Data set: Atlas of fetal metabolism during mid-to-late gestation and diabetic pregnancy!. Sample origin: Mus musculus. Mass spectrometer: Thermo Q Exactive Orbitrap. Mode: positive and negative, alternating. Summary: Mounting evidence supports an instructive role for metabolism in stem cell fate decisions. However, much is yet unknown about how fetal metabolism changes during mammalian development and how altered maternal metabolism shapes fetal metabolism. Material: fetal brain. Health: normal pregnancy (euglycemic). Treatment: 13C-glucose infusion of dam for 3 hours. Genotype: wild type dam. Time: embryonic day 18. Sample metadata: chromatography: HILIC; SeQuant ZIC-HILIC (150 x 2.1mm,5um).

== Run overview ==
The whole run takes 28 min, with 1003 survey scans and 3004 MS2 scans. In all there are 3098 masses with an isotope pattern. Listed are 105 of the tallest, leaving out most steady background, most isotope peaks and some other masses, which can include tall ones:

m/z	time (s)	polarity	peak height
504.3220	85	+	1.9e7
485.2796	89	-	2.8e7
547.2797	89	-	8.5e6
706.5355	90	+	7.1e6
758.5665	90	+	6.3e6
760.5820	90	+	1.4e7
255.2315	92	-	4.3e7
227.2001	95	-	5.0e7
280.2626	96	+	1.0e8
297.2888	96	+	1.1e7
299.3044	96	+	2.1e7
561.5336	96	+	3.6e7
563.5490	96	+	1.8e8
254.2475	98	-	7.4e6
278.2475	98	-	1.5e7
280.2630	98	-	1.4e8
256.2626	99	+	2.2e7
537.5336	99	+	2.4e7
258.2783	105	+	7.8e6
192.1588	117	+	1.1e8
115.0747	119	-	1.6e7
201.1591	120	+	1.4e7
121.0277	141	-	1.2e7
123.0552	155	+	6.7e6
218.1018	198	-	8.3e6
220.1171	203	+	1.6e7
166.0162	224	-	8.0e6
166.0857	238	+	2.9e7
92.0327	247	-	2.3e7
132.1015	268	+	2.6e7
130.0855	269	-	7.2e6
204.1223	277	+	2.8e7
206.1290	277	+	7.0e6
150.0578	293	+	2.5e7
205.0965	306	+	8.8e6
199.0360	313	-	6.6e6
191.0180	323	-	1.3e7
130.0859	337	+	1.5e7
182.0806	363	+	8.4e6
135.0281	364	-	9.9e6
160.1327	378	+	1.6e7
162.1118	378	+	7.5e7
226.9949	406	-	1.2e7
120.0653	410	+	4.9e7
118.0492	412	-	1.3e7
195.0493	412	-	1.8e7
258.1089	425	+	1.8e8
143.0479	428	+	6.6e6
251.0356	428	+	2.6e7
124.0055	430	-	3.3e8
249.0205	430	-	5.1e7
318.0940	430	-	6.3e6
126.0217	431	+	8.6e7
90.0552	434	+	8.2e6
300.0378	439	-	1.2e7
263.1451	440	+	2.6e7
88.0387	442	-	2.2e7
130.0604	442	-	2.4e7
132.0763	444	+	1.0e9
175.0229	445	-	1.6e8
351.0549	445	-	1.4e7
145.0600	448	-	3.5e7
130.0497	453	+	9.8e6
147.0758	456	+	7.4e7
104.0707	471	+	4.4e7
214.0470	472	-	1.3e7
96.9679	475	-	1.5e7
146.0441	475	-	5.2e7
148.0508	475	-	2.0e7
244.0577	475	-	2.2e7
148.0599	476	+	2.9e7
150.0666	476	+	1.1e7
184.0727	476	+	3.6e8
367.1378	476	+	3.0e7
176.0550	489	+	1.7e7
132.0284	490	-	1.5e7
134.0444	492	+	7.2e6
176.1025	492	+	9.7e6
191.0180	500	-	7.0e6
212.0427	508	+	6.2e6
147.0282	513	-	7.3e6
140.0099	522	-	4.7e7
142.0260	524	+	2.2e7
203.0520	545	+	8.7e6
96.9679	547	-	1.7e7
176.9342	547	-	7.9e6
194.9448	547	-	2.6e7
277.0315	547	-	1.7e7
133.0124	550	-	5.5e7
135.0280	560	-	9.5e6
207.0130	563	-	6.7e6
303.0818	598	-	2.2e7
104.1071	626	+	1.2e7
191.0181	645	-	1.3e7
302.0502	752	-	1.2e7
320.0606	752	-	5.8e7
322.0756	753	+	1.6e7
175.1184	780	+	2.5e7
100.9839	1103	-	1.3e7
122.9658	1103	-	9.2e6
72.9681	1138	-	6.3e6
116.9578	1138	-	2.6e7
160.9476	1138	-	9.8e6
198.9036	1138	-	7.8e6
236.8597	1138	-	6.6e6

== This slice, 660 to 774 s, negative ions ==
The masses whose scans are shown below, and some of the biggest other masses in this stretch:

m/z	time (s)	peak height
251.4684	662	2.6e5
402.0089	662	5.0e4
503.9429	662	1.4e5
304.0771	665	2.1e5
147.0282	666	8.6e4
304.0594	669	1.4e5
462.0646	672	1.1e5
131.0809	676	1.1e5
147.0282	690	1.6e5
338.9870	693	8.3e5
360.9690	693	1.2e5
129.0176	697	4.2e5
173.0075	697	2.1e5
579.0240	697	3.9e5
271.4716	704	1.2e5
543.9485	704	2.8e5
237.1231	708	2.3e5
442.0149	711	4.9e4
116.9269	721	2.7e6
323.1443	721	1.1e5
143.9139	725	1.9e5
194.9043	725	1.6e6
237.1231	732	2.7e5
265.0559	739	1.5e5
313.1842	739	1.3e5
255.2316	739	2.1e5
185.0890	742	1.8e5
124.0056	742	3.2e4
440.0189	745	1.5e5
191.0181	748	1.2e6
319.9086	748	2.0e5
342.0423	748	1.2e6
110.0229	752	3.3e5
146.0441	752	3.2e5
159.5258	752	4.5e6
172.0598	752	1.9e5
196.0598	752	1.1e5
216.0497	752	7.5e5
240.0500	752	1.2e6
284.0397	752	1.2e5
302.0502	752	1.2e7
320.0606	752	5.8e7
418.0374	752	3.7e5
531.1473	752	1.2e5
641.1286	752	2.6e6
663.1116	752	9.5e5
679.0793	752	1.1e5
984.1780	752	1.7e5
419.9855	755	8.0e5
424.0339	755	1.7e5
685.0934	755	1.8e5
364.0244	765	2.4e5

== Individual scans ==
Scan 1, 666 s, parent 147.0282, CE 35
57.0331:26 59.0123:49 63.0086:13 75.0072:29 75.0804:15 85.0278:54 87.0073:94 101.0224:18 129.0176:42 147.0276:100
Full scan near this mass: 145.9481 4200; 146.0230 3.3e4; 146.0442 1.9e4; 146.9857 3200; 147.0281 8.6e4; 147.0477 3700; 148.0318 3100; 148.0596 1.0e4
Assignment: Neutral losses: H2O to 129.0176, CH2O2 to 101.0224, C2H4O2 to 87.0073.

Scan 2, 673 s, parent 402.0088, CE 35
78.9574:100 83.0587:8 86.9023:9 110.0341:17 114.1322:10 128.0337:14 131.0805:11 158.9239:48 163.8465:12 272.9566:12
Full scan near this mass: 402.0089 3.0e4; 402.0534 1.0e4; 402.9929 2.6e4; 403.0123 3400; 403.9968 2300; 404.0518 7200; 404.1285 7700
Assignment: Ion formula C9H14N3O11P2-; adduct and structure open. This scan alone may not settle the call. Much of the strong signal is not assigned to this ion.

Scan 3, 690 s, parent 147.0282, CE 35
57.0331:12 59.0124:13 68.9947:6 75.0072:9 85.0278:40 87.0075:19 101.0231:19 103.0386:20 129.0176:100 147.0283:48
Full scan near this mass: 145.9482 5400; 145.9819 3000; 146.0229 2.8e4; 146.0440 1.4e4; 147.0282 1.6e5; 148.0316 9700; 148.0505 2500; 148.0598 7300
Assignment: Ion formula probably C5H7O5-. This scan alone may not settle the call.

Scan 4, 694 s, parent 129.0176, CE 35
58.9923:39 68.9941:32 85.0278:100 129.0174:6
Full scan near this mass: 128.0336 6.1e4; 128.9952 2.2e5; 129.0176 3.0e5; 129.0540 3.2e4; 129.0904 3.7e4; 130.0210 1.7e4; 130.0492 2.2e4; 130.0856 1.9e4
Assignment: Ion formula probably C5H5O4-. The spectrum may be mixed.

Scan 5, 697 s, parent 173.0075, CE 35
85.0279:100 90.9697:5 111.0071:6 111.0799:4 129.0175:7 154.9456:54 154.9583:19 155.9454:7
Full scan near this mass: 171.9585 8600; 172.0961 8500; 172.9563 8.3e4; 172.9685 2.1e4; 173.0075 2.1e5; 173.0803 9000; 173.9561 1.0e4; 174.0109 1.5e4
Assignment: Ion formula C6H5O6-; adduct and structure open. This scan alone may not settle the call. Much of the strong signal is not assigned to this ion.

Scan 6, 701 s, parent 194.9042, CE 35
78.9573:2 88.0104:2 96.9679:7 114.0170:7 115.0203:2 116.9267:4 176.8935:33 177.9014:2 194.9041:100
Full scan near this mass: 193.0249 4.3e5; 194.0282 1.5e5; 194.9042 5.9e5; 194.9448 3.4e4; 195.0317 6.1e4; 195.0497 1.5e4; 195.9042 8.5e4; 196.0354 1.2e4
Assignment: Reads as inorganic or metal-containing ion.

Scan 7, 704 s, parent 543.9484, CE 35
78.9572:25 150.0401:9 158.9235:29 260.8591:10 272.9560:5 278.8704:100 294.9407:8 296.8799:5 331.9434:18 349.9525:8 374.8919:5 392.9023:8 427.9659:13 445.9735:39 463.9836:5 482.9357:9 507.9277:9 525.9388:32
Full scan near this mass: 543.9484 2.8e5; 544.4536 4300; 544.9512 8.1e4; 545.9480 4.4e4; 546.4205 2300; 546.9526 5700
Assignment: Reads as inorganic or metal-containing ion.

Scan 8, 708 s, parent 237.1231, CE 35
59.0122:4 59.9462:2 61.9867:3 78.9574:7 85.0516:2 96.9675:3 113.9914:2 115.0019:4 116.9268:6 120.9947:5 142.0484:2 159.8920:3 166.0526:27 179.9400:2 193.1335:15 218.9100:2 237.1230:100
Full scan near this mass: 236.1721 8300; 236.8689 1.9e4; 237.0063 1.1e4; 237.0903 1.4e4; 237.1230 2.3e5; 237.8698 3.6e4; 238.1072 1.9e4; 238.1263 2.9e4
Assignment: Ion formula probably C12H17N2O3-. This scan alone may not settle the call.

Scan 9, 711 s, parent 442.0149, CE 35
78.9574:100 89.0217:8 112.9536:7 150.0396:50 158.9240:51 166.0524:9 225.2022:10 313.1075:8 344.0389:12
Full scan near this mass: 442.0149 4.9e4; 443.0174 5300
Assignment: Likely Guanosine diphosphate, Nc1nc(=O)c2ncn(C3OC(COP(=O)(O)OP(=O)(O)O)C(O)C3O)c2[nH]1 (C10H15N5O11P2, [M-H]-). Much of the strong signal is not assigned to this ion.

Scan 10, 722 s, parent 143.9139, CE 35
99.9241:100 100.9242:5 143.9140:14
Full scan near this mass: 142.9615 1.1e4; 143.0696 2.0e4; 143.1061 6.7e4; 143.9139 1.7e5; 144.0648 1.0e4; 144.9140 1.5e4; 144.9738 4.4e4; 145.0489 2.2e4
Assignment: Reads as inorganic or metal-containing ion.

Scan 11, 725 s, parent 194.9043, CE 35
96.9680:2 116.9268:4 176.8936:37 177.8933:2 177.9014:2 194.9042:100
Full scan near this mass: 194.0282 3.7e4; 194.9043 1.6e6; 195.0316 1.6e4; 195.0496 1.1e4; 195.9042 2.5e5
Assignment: Reads as inorganic or metal-containing ion.

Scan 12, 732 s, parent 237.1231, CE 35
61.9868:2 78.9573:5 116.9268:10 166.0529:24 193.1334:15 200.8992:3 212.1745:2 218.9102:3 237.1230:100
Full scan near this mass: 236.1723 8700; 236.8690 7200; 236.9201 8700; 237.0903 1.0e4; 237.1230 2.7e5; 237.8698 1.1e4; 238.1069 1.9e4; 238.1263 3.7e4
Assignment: Ion formula probably C12H17N2O3-. This scan alone may not settle the call.

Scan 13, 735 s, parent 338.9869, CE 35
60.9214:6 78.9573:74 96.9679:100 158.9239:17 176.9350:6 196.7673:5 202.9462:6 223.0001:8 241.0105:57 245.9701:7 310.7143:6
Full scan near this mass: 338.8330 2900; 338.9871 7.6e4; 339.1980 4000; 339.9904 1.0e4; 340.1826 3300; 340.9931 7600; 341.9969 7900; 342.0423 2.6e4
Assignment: Ion formula C6H13O12P2-; adduct and structure open. This scan alone may not settle the call. Much of the strong signal is not assigned to this ion.

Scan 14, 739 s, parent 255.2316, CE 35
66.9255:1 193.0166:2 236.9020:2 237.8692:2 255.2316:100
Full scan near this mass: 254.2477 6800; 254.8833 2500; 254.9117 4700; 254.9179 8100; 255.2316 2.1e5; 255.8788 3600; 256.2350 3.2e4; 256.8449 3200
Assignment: Ion formula C16H31O2-; adduct and structure open.

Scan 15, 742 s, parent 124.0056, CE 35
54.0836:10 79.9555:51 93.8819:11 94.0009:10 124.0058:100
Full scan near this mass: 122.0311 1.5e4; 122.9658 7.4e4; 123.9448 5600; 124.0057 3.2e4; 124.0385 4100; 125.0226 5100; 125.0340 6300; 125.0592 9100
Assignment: Reads as inorganic or metal-containing ion.

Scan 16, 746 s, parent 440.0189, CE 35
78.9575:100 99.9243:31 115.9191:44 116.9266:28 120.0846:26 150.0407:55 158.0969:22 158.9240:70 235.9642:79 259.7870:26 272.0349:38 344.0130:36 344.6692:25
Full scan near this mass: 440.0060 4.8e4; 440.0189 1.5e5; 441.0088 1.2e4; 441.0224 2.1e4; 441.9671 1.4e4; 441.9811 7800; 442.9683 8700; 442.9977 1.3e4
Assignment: Reads as inorganic or metal-containing ion.

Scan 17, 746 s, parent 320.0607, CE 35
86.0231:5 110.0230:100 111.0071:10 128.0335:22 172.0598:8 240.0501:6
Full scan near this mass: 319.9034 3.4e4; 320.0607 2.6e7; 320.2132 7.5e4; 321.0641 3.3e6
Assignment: Ion formula probably C11H14NO10-. This ion alone may not settle the call.
Peak formulas, by exact mass:
240.0501: C10H10NO6- loss of CH4O4

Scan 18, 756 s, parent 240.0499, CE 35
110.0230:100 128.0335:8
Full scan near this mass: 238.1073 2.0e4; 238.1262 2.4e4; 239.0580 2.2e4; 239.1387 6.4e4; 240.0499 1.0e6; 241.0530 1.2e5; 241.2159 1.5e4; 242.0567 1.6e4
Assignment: Ion formula C10H10NO6-; adduct and structure open. This scan alone may not settle the call.

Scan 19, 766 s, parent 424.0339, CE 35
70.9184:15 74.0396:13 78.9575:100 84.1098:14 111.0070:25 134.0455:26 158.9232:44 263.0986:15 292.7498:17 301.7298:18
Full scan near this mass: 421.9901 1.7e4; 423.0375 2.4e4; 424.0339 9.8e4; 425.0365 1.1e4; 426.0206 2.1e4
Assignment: Reads as inorganic or metal-containing ion.

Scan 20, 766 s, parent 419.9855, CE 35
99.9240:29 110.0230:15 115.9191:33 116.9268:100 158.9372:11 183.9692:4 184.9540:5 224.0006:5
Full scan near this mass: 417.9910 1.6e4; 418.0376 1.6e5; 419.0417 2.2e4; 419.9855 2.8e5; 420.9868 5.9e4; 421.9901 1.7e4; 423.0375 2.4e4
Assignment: Reads as inorganic or metal-containing ion.

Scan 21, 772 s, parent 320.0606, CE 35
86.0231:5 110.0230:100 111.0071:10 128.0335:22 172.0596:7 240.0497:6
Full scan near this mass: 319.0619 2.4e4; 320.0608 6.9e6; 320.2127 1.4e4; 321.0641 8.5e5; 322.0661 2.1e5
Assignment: Ion formula probably C11H14NO10-. This ion alone may not settle the call.
Peak formulas, by exact mass:
240.0497: C10H10NO6- loss of CH4O4

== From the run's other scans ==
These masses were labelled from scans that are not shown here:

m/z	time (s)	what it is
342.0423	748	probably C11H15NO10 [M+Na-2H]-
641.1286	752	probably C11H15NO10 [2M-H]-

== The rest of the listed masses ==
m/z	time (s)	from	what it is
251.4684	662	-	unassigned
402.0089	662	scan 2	probably C9H14N3O11P2- (the spectrum may be mixed)
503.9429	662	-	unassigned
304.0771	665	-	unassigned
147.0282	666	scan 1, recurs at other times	unassigned (perhaps background, or a peak's tail)
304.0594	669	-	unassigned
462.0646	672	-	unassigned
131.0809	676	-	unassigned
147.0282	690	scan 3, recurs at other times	tentatively C5H7O5- (perhaps background, or a peak's tail)
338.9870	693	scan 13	probably C6H13O12P2- (the spectrum may be mixed)
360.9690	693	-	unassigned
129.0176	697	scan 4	tentatively C5H5O4- (the spectrum may be mixed)
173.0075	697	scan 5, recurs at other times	probably C6H5O6- (the spectrum may be mixed) (perhaps background, or a peak's tail)
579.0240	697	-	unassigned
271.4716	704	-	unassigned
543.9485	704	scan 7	probably an inorganic or metal-containing ion
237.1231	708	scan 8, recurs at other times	tentatively C12H17N2O3- (perhaps background, or a peak's tail)
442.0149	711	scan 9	likely Guanosine diphosphate, C10H15N5O11P2 [M-H]- (the spectrum may be mixed)
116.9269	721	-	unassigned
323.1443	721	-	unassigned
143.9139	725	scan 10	probably an inorganic or metal-containing ion
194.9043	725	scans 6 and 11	probably an inorganic or metal-containing ion
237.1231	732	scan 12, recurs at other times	tentatively C12H17N2O3- (perhaps background, or a peak's tail)
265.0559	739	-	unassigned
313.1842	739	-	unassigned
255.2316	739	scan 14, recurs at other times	probably C16H31O2- (perhaps background, or a peak's tail)
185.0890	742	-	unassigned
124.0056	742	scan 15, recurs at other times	probably an inorganic or metal-containing ion (perhaps background, or a peak's tail)
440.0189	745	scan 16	probably an inorganic or metal-containing ion
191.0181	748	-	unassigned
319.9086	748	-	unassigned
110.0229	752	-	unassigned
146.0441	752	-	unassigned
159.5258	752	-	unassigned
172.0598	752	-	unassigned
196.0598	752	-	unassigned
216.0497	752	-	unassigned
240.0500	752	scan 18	probably C10H10NO6-
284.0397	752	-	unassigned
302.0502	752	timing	probably [M-H-H2O]- of the molecule that gives 641.1286 (C11H15NO10)
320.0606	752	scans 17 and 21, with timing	probably [M-H]- of the molecule that gives 342.0423 (C11H15NO10)
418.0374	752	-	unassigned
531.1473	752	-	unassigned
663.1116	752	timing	probably [2M+Na-2H]- of the molecule that gives 342.0423 (C11H15NO10)
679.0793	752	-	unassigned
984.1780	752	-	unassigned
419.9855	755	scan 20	probably an inorganic or metal-containing ion
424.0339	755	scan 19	probably an inorganic or metal-containing ion
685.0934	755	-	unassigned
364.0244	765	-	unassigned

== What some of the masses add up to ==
- At 748 s, 3 masses probably come from one molecule, C11H15NO10: 342.0423 [M+Na-2H]-, 320.0606 [M-H]- and 663.1116 [2M+Na-2H]-.
- At 752 s, 2 masses probably come from one molecule, C11H15NO10: 641.1286 [2M-H]- and 302.0502 [M-H-H2O]-.